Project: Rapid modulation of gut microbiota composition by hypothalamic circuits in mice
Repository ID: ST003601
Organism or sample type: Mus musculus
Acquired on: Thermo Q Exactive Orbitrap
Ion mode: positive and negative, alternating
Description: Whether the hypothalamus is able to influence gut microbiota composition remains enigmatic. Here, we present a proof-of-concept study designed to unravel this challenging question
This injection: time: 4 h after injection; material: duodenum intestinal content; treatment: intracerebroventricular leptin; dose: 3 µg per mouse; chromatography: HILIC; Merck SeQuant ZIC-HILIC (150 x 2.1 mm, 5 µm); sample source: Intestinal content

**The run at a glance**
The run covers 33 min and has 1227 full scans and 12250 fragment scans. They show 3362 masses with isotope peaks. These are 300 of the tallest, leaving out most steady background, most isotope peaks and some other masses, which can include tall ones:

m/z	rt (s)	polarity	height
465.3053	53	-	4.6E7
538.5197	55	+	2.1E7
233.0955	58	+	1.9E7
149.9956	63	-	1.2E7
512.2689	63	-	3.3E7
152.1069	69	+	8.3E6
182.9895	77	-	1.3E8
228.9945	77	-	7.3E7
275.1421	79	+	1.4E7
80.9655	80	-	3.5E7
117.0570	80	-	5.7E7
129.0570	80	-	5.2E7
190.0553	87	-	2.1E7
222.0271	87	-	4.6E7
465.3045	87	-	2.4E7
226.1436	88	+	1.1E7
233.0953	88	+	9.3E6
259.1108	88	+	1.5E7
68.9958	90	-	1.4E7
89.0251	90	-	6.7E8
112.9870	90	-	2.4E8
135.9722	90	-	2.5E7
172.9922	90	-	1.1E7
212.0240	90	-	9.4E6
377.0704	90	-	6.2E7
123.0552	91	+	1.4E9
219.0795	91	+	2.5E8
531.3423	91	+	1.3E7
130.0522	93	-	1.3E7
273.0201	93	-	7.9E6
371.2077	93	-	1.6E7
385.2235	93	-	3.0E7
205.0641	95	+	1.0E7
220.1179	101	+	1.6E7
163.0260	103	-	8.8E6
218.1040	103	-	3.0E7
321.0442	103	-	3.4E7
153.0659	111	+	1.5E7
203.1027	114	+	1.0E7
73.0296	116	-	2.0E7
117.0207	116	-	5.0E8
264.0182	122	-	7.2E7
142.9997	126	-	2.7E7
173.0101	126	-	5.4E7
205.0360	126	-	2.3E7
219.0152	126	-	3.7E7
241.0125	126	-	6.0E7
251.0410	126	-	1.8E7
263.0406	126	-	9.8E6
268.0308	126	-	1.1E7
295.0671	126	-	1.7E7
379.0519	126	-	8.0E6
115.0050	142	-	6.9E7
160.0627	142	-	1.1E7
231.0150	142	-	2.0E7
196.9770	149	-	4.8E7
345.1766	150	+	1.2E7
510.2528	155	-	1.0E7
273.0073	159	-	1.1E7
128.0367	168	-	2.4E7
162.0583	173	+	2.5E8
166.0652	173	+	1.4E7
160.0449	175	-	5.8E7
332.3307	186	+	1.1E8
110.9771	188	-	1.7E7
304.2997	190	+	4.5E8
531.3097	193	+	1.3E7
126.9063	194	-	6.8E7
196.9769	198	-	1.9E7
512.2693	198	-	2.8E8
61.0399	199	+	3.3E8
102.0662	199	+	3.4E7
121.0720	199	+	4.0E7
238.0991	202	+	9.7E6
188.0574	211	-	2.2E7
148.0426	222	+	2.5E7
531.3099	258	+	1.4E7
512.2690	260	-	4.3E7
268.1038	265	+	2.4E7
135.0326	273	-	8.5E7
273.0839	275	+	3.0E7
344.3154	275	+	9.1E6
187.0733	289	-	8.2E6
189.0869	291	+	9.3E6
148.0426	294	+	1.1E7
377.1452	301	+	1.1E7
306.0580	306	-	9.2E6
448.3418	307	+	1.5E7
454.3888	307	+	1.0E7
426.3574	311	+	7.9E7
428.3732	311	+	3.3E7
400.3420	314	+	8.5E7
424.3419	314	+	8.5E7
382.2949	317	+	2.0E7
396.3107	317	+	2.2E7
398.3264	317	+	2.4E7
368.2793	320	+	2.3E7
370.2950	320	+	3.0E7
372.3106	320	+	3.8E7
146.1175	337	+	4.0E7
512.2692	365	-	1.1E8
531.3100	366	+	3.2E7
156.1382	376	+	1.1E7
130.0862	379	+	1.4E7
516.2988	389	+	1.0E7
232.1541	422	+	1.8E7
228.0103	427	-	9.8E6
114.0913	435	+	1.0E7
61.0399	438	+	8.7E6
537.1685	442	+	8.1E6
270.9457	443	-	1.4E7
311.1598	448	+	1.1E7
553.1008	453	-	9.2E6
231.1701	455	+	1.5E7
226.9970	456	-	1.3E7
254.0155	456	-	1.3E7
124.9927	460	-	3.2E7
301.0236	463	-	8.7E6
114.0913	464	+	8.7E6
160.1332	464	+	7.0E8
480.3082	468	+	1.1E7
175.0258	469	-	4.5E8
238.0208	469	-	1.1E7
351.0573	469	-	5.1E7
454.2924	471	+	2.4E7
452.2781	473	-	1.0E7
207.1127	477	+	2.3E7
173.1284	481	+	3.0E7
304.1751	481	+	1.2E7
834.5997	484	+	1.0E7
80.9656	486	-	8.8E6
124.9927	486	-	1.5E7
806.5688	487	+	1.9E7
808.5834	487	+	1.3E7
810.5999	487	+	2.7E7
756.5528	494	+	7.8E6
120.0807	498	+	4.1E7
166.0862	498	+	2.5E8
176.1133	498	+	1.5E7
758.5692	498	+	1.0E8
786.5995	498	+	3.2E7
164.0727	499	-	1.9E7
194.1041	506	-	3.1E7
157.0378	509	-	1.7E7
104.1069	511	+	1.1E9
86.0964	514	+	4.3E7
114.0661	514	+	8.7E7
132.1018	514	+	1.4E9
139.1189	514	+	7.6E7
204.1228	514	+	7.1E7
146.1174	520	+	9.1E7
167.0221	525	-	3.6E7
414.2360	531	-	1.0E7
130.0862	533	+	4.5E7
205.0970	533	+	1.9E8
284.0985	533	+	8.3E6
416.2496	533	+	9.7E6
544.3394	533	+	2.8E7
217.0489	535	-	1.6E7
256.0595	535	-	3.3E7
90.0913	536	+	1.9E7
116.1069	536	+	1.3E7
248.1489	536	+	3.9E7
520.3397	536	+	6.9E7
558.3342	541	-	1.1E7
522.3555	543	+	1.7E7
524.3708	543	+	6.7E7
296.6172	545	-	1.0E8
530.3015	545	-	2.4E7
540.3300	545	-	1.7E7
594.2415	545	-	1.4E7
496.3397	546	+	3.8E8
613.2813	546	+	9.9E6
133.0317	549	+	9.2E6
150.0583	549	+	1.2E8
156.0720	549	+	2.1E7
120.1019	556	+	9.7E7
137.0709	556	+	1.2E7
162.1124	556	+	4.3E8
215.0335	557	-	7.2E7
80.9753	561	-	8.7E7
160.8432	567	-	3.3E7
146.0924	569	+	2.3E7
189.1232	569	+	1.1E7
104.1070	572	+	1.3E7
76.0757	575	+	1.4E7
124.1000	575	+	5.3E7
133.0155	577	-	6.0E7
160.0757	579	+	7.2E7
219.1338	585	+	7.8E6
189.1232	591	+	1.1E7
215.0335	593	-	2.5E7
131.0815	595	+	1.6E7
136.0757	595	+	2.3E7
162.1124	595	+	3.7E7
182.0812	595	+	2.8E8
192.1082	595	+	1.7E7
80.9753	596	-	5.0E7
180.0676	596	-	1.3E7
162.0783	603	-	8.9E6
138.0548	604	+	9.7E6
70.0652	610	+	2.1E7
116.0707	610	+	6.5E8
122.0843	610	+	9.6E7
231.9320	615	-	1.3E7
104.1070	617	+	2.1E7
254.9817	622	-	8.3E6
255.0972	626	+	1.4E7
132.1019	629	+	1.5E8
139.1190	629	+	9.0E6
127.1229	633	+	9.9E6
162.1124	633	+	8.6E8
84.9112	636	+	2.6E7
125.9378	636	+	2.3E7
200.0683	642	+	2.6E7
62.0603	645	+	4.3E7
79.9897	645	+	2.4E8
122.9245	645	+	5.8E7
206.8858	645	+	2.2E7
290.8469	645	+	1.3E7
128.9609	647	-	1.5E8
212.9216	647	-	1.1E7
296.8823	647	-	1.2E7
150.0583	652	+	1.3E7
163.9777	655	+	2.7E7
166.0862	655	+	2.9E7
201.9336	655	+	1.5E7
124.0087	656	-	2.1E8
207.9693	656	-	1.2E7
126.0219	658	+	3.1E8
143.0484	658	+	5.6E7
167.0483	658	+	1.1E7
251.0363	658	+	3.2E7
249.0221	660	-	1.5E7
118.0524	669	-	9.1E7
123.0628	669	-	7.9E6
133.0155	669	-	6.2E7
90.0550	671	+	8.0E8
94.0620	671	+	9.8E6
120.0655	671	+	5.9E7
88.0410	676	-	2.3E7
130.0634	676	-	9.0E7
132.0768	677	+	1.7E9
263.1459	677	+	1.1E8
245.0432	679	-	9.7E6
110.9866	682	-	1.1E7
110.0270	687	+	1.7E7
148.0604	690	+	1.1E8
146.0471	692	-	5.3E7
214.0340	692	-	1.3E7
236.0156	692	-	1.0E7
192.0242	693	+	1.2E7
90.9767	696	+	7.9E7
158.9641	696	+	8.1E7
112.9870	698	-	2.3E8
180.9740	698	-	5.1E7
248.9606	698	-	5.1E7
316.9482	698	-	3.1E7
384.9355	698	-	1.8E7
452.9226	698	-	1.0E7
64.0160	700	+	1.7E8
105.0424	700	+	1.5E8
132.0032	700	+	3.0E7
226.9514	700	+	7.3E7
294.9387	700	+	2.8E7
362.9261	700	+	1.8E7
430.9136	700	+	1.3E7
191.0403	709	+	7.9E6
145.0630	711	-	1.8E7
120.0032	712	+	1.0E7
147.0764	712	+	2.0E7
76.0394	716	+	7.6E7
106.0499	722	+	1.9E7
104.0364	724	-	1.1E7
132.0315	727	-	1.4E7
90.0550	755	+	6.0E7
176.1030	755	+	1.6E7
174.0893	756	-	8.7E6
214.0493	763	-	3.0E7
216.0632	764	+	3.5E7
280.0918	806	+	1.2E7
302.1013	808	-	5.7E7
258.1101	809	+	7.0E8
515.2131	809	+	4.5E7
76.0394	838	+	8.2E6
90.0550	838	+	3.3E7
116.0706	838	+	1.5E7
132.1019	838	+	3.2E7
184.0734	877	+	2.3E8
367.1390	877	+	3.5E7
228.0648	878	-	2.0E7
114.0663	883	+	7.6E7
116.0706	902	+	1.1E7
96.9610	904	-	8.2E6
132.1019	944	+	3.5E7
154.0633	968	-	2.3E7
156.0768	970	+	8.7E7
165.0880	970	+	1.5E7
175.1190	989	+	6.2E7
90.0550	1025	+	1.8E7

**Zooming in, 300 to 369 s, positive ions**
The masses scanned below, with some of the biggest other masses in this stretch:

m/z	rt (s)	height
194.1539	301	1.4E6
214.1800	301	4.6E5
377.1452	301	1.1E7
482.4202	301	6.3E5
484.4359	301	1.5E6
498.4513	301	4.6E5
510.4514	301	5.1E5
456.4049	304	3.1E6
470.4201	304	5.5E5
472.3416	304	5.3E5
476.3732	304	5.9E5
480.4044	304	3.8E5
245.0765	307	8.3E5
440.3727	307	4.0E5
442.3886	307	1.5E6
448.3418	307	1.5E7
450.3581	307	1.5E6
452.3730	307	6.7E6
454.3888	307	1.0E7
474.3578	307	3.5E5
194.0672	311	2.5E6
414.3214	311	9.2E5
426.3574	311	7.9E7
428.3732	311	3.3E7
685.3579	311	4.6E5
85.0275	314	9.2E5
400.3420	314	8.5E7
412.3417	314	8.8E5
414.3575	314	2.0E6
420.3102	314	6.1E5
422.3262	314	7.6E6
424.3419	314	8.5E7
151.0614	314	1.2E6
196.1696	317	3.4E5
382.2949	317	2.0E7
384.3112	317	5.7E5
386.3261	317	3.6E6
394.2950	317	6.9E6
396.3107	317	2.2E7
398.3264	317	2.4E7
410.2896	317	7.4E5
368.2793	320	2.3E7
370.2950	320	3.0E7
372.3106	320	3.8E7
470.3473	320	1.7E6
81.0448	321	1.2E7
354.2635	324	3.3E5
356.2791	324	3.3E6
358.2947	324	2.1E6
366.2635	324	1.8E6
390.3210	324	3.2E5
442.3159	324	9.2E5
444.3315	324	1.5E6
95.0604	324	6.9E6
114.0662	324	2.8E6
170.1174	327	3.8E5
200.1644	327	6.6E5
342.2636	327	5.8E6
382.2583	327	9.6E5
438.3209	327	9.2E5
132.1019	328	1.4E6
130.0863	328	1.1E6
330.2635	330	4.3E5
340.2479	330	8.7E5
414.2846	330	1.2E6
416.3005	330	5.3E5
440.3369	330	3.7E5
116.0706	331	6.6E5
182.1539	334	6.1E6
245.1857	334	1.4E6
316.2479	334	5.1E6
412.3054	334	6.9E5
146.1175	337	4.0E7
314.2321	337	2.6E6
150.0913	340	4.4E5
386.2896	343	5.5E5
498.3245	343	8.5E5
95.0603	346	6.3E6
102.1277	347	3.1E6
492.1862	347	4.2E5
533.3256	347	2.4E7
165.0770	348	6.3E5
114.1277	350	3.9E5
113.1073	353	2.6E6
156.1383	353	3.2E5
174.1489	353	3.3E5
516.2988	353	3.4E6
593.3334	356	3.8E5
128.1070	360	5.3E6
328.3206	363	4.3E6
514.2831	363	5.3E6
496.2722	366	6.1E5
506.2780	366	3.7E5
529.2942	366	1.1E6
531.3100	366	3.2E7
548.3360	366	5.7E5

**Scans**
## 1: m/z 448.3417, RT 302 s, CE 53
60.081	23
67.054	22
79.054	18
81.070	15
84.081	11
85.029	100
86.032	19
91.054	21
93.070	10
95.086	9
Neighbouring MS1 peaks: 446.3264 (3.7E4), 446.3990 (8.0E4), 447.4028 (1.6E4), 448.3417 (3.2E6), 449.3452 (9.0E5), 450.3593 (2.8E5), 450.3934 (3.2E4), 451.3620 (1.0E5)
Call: Tentative: CAR 20:4 (C27H45NO4, [M+H]+). Belongs to acylcarnitine.
Assigned peaks:
- 60.081: C3H10N+
- 67.054: C5H7+
- 79.054: C6H7+
- 81.070: C6H9+
- 84.081: C5H10N+
- 85.029: C4H5O2+
- 91.054: C7H7+
- 93.070: C7H9+
- 95.086: C7H11+

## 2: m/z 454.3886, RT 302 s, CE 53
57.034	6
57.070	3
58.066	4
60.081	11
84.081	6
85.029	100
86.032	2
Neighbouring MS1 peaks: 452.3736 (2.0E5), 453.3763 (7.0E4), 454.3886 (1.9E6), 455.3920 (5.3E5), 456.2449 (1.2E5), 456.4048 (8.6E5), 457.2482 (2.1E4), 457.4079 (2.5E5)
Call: Composition C27H52NO4+; not identified further. Estimated probability 1.00. Likely class: Fatty Acyls.
Assigned peaks:
- 57.034: C3H5O+
- 60.081: C3H10N+
- 84.081: C5H10N+
- 85.029: C4H5O2+

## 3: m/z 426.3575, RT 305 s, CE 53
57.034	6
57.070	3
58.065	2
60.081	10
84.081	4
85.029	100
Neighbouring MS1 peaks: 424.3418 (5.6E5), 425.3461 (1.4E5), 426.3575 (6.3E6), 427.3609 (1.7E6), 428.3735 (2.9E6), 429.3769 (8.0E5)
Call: Composition C25H48NO4+; not identified further. Estimated probability 1.00. Likely class: Fatty Acyls.
Assigned peaks:
- 57.034: C3H5O+
- 60.081: C3H10N+
- 84.081: C5H10N+
- 85.029: C4H5O2+

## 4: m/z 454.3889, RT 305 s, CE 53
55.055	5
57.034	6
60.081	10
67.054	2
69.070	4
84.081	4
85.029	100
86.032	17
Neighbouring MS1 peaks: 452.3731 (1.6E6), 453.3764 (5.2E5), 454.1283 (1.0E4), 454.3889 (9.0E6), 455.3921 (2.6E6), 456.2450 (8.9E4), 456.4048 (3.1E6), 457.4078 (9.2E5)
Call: Composition C27H52NO4+; not identified further. Estimated probability 1.00. Likely class: Fatty Acyls.
Assigned peaks:
- 55.055: C4H7+
- 57.034: C3H5O+
- 60.081: C3H10N+
- 84.081: C5H10N+
- 85.029: C4H5O2+

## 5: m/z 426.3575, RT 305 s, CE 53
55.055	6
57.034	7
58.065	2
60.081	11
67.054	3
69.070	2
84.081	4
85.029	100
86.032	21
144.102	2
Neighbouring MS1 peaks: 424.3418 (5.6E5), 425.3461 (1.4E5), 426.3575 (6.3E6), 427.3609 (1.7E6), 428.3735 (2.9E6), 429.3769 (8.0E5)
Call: Composition C25H48NO4+; not identified further. Estimated probability 1.00. Likely class: Fatty Acyls.
Assigned peaks:
- 55.055: C4H7+
- 57.034: C3H5O+
- 60.081: C3H10N+
- 84.081: C5H10N+
- 85.029: C4H5O2+

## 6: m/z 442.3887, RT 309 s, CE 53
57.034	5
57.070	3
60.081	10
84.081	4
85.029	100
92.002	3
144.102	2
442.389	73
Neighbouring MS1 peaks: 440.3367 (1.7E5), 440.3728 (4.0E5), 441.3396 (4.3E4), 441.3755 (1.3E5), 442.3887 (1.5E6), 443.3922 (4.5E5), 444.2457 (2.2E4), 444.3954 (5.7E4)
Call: Composition C26H52NO4+; not identified further. Estimated probability 1.00. Likely class: Fatty Acyls.
Assigned peaks:
- 57.034: C3H5O+
- 60.081: C3H10N+
- 85.029: C4H5O2+
- 442.389: C26H52NO4+ (precursor)

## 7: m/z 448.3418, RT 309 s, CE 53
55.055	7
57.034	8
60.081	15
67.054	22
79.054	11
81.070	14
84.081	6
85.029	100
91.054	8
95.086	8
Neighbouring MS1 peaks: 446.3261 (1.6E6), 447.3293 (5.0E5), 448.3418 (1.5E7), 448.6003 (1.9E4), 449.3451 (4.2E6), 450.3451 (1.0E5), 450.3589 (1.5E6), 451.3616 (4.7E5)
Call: Composition C27H46NO4+; not identified further. Estimated probability 1.00. Likely class: Fatty Acyls.
Assigned peaks:
- 55.055: C4H7+
- 57.034: C3H5O+
- 60.081: C3H10N+
- 67.054: C5H7+
- 79.054: C6H7+
- 81.070: C6H9+
- 84.081: C5H10N+
- 85.029: C4H5O2+
- 91.054: C7H7+
- 95.086: C7H11+

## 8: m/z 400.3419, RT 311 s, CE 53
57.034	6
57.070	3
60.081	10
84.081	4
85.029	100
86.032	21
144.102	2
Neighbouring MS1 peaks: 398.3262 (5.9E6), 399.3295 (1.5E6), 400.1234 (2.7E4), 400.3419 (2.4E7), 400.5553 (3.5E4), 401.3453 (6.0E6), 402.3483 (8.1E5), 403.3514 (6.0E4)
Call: Composition C23H46NO4+; not identified further. Estimated probability 1.00. Likely class: Fatty Acyls.
Assigned peaks:
- 57.034: C3H5O+
- 60.081: C3H10N+
- 85.029: C4H5O2+

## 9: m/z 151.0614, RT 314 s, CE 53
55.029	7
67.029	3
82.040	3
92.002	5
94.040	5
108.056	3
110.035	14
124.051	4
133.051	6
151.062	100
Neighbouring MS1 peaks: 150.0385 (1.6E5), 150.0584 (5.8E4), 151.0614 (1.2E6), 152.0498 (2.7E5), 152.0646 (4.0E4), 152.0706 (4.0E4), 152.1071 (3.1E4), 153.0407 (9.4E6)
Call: Composition C6H7N4O+; not identified further. Estimated probability 1.00. Likely class: Imidazopyrimidines.
Assigned peaks:
- 55.029: C2H3N2+ (C4H4N2O lost)
- 67.029: C3H3N2+ (C3H4N2O lost)
- 82.040: C3H4N3+ (C3H3NO lost)
- 94.040: C4H4N3+ (C2H3NO lost)
- 108.056: C5H6N3+ (HNCO lost)
- 110.035: C4H4N3O+ (C2H3N lost)
- 124.051: C5H6N3O+ (HCN lost)
- 133.051: C6H5N4+ (H2O lost)
- 151.062: C6H7N4O+ (precursor)

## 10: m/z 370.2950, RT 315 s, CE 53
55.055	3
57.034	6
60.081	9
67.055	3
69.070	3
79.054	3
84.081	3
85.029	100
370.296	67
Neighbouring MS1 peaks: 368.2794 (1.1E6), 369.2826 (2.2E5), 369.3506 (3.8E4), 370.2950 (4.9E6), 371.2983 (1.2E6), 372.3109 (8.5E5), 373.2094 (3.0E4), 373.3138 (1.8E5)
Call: Lipid: CAR 14:1 (C21H39NO4, [M+H]+). The chain is known only by its carbons and double bonds.
Assigned peaks:
- 57.034: C3H5O+
- 60.081: C3H10N+
- 85.029: C4H5O2+
- 370.296: C21H40NO4+ (precursor)

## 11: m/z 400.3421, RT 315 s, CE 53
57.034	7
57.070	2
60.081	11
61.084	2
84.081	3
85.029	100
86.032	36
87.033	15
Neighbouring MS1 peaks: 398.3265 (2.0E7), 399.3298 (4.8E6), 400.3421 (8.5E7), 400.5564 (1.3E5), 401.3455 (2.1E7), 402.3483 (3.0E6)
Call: Composition C23H46NO4+; not identified further. Estimated probability 1.00. Likely class: Fatty Acyls.
Assigned peaks:
- 57.034: C3H5O+
- 60.081: C3H10N+
- 85.029: C4H5O2+

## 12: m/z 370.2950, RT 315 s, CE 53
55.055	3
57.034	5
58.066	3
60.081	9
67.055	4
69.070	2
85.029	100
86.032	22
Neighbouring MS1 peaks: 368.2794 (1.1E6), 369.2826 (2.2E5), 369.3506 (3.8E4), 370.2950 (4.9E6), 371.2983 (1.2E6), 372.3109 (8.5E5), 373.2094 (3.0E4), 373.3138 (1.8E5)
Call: Composition C21H40NO4+; not identified further. Estimated probability 1.00. Likely class: Fatty Acyls.
Assigned peaks:
- 57.034: C3H5O+
- 60.081: C3H10N+
- 85.029: C4H5O2+

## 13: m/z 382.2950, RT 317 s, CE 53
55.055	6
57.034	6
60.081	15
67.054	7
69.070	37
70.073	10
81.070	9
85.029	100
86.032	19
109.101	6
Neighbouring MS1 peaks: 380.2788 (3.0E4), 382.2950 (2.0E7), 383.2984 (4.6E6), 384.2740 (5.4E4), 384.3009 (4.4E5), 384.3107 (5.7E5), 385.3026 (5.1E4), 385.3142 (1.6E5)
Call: Level 3: related to CAR 18:2, with -C3H6 (-42.0470 Da). So [M+H]+ of C22H39NO4. Treat the relationship as a lead only.
Assigned peaks:
- 55.055: C4H7+
- 57.034: C3H5O+
- 60.081: C3H10N+
- 67.054: C5H7+
- 69.070: C5H9+
- 81.070: C6H9+
- 85.029: C4H5O2+
- 109.101: C8H13+

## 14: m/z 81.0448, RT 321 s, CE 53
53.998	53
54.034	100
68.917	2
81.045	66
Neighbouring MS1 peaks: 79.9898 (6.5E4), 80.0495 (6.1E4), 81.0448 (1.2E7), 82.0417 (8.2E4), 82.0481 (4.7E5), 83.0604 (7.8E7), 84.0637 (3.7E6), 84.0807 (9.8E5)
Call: Ion C4H5N2+, likely [M+H]+ of C4H4N2; structure open. Estimated probability 0.91.
Assigned peaks:
- 54.034: C3H4N+ (HCN lost)
- 81.045: C4H5N2+ (precursor)

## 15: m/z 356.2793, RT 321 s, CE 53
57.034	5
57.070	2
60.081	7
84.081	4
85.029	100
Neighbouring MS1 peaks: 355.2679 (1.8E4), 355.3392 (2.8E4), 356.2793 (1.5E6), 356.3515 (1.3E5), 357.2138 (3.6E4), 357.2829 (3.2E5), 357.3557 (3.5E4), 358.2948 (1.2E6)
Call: Composition C20H38NO4+; not identified further. Estimated probability 1.00. Likely class: Fatty Acyls.
Assigned peaks:
- 57.034: C3H5O+
- 60.081: C3H10N+
- 84.081: C5H10N+
- 85.029: C4H5O2+

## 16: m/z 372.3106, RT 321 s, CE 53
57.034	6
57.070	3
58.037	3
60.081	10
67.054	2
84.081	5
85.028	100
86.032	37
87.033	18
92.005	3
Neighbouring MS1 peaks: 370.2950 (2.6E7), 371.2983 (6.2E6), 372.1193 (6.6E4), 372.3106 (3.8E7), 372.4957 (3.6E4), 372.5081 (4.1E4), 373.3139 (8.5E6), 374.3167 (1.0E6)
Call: Composition C21H42NO4+; not identified further. Estimated probability 1.00. Likely class: Fatty Acyls.
Assigned peaks:
- 57.034: C3H5O+
- 60.081: C3H10N+
- 84.081: C5H10N+
- 85.028: C4H5O2+

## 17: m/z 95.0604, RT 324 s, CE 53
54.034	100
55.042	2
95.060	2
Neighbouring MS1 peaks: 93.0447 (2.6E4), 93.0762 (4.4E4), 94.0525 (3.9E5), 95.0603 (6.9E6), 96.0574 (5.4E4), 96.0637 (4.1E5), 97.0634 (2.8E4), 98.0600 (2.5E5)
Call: Composition C5H7N2+; not identified further. Estimated probability 0.97.
Assigned peaks:
- 54.034: C3H4N+ (C2H3N lost)
- 95.060: C5H7N2+ (precursor)

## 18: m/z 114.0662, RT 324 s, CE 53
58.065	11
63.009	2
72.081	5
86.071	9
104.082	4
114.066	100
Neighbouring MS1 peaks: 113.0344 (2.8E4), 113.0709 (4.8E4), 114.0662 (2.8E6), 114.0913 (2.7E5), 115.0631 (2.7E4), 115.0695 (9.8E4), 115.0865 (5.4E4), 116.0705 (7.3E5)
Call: Ion C4H8N3O+, likely [M+H]+ of C4H7N3O; structure open. Estimated probability 0.92.
Chance of each structure for C4H7N3O [M+H]+:
- 40% Creatinine, CN1CC(=O)NC1=N
- 60% something else
Assigned peaks:
- 58.065: C3H8N+ (CN2O lost)
- 86.071: C3H8N3+ (CO lost)
- 114.066: C4H8N3O+ (precursor)

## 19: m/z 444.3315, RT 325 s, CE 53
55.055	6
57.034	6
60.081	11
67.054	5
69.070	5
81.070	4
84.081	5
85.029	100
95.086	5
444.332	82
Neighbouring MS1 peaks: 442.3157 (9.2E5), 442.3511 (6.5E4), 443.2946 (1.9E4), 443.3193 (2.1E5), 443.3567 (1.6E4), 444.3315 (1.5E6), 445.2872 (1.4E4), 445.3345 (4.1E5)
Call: CAR 17:1;O2, C24H45NO6, [M+H]+; acylcarnitine by its class-specific fragments.
Assigned peaks:
- 55.055: C4H7+
- 57.034: C3H5O+
- 60.081: C3H10N+
- 67.054: C5H7+
- 69.070: C5H9+
- 84.081: C5H10N+
- 85.029: C4H5O2+
- 95.086: C7H11+
- 444.332: C24H46NO6+ (precursor)

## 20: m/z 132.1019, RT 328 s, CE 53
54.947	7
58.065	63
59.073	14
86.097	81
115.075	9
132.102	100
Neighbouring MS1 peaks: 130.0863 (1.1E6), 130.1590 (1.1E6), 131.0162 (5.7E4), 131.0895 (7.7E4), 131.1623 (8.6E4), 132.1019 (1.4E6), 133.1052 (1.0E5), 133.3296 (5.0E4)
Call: Ion C6H14NO2+, likely [M+H]+ of C6H13NO2; structure open. Estimated probability 0.85. Likely class: Carboxylic acids and derivatives.
Chance of each structure for C6H13NO2 [M+H]+:
- 27% Isoleucine, CCC(C)C(N)C(=O)O
- 4% 2-[ethyl(methyl)amino]propanoic acid, CCN(C)C(C)C(=O)O
- 69% something else
Assigned peaks:
- 58.065: C3H8N+ (C3H6O2 lost)
- 86.097: C5H12N+ (CH2O2 lost)
- 115.075: C6H11O2+ (NH3 lost)
- 132.102: C6H14NO2+ (precursor)

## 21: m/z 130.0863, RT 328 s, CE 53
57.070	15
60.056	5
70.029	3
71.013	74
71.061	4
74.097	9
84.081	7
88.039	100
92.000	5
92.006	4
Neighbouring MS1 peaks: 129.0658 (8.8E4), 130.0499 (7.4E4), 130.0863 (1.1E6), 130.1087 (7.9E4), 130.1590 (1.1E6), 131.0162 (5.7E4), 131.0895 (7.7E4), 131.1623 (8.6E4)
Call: Ion C6H12NO2+, likely [M+H]+ of C6H11NO2; structure open. Estimated probability 0.94.
Chance of each structure for C6H11NO2 [M+H]+:
- 9% CC(C)NC(=O)C=CO (in silico)
- 3% 3-propoxyprop-2-enamide, CCCOC=CC(N)=O
- 3% 3-hydroxy-N-propylprop-2-enamide, CCCNC(=O)C=CO
- 85% something else
Assigned peaks:
- 57.070: C4H9+ (C2H3NO2 lost)
- 71.013: C3H3O2+ (C3H9N lost)
- 74.097: C4H12N+ (C2O2 lost)
- 84.081: C5H10N+ (CH2O2 lost)
- 88.039: C3H6NO2+ (C3H6 lost)

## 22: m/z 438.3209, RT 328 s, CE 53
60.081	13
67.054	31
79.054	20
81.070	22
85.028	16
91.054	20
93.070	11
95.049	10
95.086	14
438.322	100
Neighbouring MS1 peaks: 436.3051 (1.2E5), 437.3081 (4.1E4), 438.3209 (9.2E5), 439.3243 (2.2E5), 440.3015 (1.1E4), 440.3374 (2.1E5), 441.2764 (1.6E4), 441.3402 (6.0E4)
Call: Lipid: CAR 18:3;O (C25H43NO5, [M+H]+).
Assigned peaks:
- 60.081: C3H10N+
- 67.054: C5H7+
- 79.054: C6H7+
- 81.070: C6H9+
- 85.028: C4H5O2+
- 91.054: C7H7+
- 93.070: C7H9+
- 95.049: C6H7O+
- 95.086: C7H11+
- 438.322: C25H44NO5+ (precursor)

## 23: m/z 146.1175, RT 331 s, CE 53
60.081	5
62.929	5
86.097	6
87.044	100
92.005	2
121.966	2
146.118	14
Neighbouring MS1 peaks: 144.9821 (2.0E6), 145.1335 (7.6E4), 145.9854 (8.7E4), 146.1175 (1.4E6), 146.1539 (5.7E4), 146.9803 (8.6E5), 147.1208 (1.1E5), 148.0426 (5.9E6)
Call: Likely Acetylcholine, CC(=O)OCC[N+](C)(C)C (C7H16NO2, [M]+). Estimated probability 0.81. Likely class: Organonitrogen compounds.
Chance of each structure for C7H16NO2 [M]+:
- 81% Acetylcholine, CC(=O)OCC[N+](C)(C)C
- 19% something else
Assigned peaks:
- 60.081: C3H10N+ protonated trimethylamine
- 86.097: C5H12N+ (C2H4O2 lost)
- 87.044: C4H7O2+ (C3H9N lost)
- 146.118: C7H16NO2+ (precursor)

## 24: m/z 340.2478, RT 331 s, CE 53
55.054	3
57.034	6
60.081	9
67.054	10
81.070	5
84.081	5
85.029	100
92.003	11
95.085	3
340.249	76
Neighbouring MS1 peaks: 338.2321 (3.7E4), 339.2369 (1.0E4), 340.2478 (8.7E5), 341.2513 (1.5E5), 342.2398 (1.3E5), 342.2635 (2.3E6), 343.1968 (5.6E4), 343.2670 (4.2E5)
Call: Composition C19H34NO4+; not identified further. Estimated probability 1.00. Likely class: Fatty Acyls.
Assigned peaks:
- 57.034: C3H5O+
- 60.081: C3H10N+
- 67.054: C5H7+
- 81.070: C6H9+
- 84.081: C5H10N+
- 85.029: C4H5O2+
- 340.249: C19H34NO4+ (precursor)

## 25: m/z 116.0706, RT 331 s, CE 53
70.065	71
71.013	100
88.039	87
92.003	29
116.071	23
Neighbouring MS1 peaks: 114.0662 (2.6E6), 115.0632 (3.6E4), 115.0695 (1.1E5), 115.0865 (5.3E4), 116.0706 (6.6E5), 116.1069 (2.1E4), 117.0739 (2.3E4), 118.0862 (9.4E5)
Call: Ion C5H10NO2+, likely [M+H]+ of C5H9NO2; structure open. Estimated probability 0.96.
Assigned peaks:
- 70.065: C4H8N+ (CH2O2 lost)
- 71.013: C3H3O2+ (C2H7N lost)
- 88.039: C3H6NO2+ (C2H4 lost)
- 116.071: C5H10NO2+ (precursor)

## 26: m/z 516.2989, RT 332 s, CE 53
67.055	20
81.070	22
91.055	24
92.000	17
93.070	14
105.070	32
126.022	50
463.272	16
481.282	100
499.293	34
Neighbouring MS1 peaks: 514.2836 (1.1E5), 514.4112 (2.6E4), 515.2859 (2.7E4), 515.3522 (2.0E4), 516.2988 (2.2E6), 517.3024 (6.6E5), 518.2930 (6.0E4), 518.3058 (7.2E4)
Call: Composition C26H46NO7S+; not identified further. Estimated probability 0.92. Likely class: Steroids and steroid derivatives.
Assigned peaks:
- 67.055: C5H7+
- 81.070: C6H9+
- 91.055: C7H7+
- 93.070: C7H9+
- 105.070: C8H9+
- 126.022: C2H8NO3S+
- 463.272: C23H43O7S+ (C3H3N lost)

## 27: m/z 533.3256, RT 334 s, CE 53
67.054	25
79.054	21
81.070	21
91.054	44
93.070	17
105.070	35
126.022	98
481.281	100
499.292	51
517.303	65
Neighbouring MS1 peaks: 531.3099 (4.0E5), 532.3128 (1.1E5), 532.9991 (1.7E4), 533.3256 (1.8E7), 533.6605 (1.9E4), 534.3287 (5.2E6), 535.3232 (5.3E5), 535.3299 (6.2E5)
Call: Best ion formula, uncertain: C26H49N2O7S+. Estimated probability 0.71.
Assigned peaks:
- 67.054: C5H7+
- 79.054: C6H7+
- 81.070: C6H9+
- 91.054: C7H7+
- 93.070: C7H9+
- 105.070: C8H9+
- 126.022: C2H8NO3S+

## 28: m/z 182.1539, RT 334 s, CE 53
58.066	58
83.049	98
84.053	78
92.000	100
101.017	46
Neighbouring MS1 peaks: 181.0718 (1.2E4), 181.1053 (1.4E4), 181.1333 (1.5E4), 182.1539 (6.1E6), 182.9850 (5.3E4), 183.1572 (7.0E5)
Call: Composition C11H20NO+; not identified further. Some main peaks are unassigned, so the spectrum may be mixed.

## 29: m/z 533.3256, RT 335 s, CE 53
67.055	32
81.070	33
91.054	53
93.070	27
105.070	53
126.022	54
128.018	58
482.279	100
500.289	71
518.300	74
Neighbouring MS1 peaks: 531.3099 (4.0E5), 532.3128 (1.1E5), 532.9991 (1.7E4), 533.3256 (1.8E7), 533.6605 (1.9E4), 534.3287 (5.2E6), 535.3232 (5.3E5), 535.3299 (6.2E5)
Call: Best ion formula, uncertain: C26H49N2O7S+. Estimated probability 0.53.
Assigned peaks:
- 67.055: C5H7+
- 81.070: C6H9+
- 91.054: C7H7+
- 93.070: C7H9+
- 105.070: C8H9+
- 126.022: C2H8NO3S+

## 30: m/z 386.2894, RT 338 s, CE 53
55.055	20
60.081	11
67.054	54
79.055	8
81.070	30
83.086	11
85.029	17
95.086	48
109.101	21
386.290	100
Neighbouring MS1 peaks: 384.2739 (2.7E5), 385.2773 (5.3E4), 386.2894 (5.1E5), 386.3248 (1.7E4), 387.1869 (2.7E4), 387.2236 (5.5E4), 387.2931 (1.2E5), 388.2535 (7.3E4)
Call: Composition C21H40NO5+; not identified further. This scan alone may not settle the call. Estimated probability 0.98.
Assigned peaks:
- 55.055: C4H7+
- 60.081: C3H10N+
- 67.054: C5H7+
- 79.055: C6H7+
- 81.070: C6H9+
- 83.086: C6H11+
- 85.029: C4H5O2+
- 95.086: C7H11+
- 109.101: C8H13+
- 386.290: C21H40NO5+ (precursor)

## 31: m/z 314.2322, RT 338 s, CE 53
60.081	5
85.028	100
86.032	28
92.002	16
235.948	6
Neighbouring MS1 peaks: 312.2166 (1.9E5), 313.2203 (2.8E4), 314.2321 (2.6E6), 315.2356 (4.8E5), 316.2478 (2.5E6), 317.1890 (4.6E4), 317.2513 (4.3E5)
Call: Best ion formula, uncertain: C17H32NO4+. Estimated probability 0.84. Likely class: Fatty Acyls.
Assigned peaks:
- 60.081: C3H10N+
- 85.028: C4H5O2+

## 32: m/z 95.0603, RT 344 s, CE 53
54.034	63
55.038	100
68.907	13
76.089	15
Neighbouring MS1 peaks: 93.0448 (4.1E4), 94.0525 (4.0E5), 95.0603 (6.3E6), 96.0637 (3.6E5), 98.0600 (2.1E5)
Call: Best ion formula, uncertain: C5H7N2+. May be an in-source fragment. Some main peaks are unassigned, so the spectrum may be mixed.

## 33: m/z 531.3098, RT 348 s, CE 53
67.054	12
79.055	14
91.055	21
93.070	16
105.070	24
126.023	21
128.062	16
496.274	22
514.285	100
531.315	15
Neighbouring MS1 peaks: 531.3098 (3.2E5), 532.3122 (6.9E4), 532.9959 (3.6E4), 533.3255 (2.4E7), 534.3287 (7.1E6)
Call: Best ion formula, uncertain: C26H47N2O7S+. Another ion of the same compound would help confirm this. Estimated probability 0.75.
Assigned peaks:
- 67.054: C5H7+
- 79.055: C6H7+
- 91.055: C7H7+
- 93.070: C7H9+
- 105.070: C8H9+
- 126.023: C2H8NO3S+
- 128.062: C10H8+•
- 496.274: C26H42NO6S+ (H2O + NH3 lost)
- 514.285: C26H44NO7S+ (NH3 lost)
- 531.315: C26H47N2O7S+ (precursor)

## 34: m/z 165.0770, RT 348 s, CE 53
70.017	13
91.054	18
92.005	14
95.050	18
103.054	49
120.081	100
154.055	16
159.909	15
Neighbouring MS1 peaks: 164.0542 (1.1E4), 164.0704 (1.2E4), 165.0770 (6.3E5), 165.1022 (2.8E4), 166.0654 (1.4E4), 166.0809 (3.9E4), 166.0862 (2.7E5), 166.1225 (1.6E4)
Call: Composition C7H9N4O+; not identified further. This scan alone may not settle the call. Some main peaks are unassigned, so the spectrum may be mixed.

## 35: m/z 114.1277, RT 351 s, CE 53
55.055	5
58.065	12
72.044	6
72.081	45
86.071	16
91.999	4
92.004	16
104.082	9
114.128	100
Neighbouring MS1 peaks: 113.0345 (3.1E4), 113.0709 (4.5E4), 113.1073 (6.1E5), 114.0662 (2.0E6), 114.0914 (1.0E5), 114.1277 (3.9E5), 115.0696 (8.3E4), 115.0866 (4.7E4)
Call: Composition C7H16N+; not identified further. Estimated probability 0.99.
Assigned peaks:
- 55.055: C4H7+ (C3H9N lost)
- 58.065: C3H8N+ (C4H8 lost)
- 72.081: C4H10N+ (C3H6 lost)
- 114.128: C7H16N+ (precursor)

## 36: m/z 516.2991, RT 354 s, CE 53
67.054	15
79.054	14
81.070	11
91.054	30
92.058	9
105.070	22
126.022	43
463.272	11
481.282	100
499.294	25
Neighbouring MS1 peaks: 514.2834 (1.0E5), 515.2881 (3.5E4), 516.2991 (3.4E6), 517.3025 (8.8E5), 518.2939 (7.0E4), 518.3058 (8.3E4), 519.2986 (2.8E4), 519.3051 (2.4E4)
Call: Composition C26H46NO7S+; not identified further. Estimated probability 0.92. Likely class: Steroids and steroid derivatives.
Assigned peaks:
- 67.054: C5H7+
- 79.054: C6H7+
- 81.070: C6H9+
- 91.054: C7H7+
- 105.070: C8H9+
- 126.022: C2H8NO3S+
- 463.272: C23H43O7S+ (C3H3N lost)

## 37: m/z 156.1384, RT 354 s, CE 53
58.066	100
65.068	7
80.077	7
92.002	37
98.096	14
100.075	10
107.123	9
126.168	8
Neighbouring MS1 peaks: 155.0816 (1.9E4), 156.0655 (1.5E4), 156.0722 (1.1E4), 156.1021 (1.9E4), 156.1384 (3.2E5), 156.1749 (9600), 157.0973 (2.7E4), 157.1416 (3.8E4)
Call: Composition C9H18NO+; not identified further. This scan alone may not settle the call. Estimated probability 0.98.
Assigned peaks:
- 58.066: C3H8N+ (C6H10O lost)
- 98.096: C6H12N+ (C3H6O lost)
- 100.075: C5H10NO+ (C4H8 lost)

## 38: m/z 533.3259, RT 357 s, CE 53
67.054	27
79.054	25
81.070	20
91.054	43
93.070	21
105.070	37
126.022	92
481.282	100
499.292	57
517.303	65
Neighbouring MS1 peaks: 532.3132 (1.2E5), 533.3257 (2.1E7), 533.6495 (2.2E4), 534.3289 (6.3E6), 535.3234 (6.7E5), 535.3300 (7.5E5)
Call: Best ion formula, uncertain: C26H49N2O7S+. Estimated probability 0.71.
Assigned peaks:
- 67.054: C5H7+
- 79.054: C6H7+
- 81.070: C6H9+
- 91.054: C7H7+
- 93.070: C7H9+
- 105.070: C8H9+
- 126.022: C2H8NO3S+

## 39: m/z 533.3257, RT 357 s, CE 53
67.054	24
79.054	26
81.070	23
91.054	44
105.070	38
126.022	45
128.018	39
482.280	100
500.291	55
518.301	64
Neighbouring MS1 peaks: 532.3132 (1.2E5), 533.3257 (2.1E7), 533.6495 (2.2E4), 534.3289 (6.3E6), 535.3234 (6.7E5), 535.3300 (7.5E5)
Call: Best ion formula, uncertain: C26H49N2O7S+. Estimated probability 0.53.
Assigned peaks:
- 67.054: C5H7+
- 79.054: C6H7+
- 81.070: C6H9+
- 91.054: C7H7+
- 105.070: C8H9+
- 126.022: C2H8NO3S+
- 500.291: C25H44N2O6S+•

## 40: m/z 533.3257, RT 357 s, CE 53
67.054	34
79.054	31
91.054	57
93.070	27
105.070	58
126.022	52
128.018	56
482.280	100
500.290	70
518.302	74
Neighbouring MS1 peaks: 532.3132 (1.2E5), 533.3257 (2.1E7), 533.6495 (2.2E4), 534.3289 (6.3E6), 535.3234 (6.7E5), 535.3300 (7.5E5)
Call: Best ion formula, uncertain: C26H49N2O7S+. Estimated probability 0.53.
Assigned peaks:
- 67.054: C5H7+
- 79.054: C6H7+
- 91.054: C7H7+
- 93.070: C7H9+
- 105.070: C8H9+
- 126.022: C2H8NO3S+
- 518.302: C25H46N2O7S+•

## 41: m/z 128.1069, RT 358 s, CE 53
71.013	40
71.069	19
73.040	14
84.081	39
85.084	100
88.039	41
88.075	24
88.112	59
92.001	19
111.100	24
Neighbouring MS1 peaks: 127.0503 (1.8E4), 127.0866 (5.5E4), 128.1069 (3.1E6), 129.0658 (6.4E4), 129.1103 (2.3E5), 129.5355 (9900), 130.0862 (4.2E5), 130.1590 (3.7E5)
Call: Best ion formula, uncertain: C7H14NO+. Some main peaks are unassigned, so the spectrum may be mixed.

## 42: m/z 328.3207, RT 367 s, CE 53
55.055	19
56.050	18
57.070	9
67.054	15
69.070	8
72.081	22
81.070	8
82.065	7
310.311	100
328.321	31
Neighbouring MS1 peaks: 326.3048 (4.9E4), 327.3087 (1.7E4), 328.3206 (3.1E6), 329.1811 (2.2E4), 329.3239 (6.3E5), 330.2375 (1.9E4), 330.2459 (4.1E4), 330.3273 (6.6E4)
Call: Level 3: related to SPB 17:1;O2, with +C3H6 (+42.0470 Da). Likely C20H41NO2, observed as [M+H]+. The scaffold is a hypothesis.
Assigned peaks:
- 55.055: C4H7+
- 56.050: C3H6N+
- 57.070: C4H9+
- 67.054: C5H7+
- 69.070: C5H9+
- 81.070: C6H9+
- 82.065: C5H8N+
- 310.311: C20H40NO+ (H2O lost)
- 328.321: C20H42NO2+ (precursor)

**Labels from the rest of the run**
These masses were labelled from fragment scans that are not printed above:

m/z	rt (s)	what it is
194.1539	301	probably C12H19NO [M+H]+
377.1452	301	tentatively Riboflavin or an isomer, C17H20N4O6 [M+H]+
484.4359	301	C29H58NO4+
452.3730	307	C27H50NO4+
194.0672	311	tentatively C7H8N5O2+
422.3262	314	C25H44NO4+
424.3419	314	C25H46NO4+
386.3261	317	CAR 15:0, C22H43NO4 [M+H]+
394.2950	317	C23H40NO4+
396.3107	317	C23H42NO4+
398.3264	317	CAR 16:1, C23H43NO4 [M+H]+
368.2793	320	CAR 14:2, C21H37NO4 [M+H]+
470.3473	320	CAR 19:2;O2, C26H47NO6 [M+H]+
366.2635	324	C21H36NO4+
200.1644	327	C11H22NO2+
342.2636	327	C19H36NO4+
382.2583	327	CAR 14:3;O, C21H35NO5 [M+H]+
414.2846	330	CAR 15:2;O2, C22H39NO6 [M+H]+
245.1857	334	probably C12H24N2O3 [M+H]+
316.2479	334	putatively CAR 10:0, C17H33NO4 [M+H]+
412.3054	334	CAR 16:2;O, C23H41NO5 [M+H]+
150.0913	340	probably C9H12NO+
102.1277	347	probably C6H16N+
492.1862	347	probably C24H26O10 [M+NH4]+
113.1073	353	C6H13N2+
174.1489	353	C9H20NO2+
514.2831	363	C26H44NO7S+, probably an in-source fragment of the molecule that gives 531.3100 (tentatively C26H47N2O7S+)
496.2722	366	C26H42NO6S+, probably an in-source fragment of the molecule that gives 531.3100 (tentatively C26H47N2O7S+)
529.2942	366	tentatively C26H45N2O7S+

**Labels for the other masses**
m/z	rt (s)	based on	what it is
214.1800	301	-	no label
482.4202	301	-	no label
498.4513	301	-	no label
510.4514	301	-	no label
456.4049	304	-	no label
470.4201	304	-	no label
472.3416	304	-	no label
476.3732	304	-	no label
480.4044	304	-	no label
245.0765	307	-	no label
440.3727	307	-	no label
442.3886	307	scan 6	C26H52NO4+
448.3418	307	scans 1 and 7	tentatively CAR 20:4 or an isomer, C27H45NO4 [M+H]+
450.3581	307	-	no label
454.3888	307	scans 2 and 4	C27H52NO4+
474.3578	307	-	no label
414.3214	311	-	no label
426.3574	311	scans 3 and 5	C25H48NO4+
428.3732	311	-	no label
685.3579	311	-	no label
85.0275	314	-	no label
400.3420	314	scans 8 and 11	C23H46NO4+
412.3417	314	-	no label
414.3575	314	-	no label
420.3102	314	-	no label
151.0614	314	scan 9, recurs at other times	C6H7N4O+ (perhaps background, or a peak's tail)
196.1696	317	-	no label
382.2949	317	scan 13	probably C22H39NO4 [M+H]+
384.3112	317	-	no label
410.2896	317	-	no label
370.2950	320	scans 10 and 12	CAR 14:1, C21H39NO4 [M+H]+
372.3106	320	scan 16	C21H42NO4+
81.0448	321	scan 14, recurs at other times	probably C4H4N2 [M+H]+ (perhaps background, or a peak's tail)
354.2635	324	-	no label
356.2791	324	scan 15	C20H38NO4+
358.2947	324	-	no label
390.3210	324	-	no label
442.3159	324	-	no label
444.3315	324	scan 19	CAR 17:1;O2, C24H45NO6 [M+H]+
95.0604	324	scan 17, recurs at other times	C5H7N2+ (perhaps background, or a peak's tail)
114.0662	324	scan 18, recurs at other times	probably C4H7N3O [M+H]+ (perhaps background, or a peak's tail)
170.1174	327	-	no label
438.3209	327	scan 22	CAR 18:3;O, C25H43NO5 [M+H]+
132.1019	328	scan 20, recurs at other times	probably C6H13NO2 [M+H]+ (perhaps background, or a peak's tail)
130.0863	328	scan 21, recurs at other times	probably C6H11NO2 [M+H]+ (perhaps background, or a peak's tail)
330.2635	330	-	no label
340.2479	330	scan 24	C19H34NO4+
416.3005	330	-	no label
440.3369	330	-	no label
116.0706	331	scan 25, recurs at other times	probably C5H9NO2 [M+H]+ (perhaps background, or a peak's tail)
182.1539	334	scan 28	probably C11H20NO+ (the spectrum may be mixed)
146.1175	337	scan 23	likely Acetylcholine, C7H16NO2 [M]+
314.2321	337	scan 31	tentatively C17H32NO4+
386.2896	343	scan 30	probably C21H40NO5+
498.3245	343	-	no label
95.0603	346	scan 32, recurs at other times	tentatively C5H7N2+ (the spectrum may be mixed) (perhaps background, or a peak's tail)
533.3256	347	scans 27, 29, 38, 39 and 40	tentatively C26H49N2O7S+
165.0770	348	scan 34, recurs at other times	probably C7H9N4O+ (the spectrum may be mixed) (perhaps background, or a peak's tail)
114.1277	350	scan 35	C7H16N+
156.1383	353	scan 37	probably C9H18NO+
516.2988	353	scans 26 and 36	C26H46NO7S+
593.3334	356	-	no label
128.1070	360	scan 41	tentatively C7H14NO+ (the spectrum may be mixed)
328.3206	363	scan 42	probably C20H41NO2 [M+H]+
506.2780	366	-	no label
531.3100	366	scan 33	tentatively C26H47N2O7S+
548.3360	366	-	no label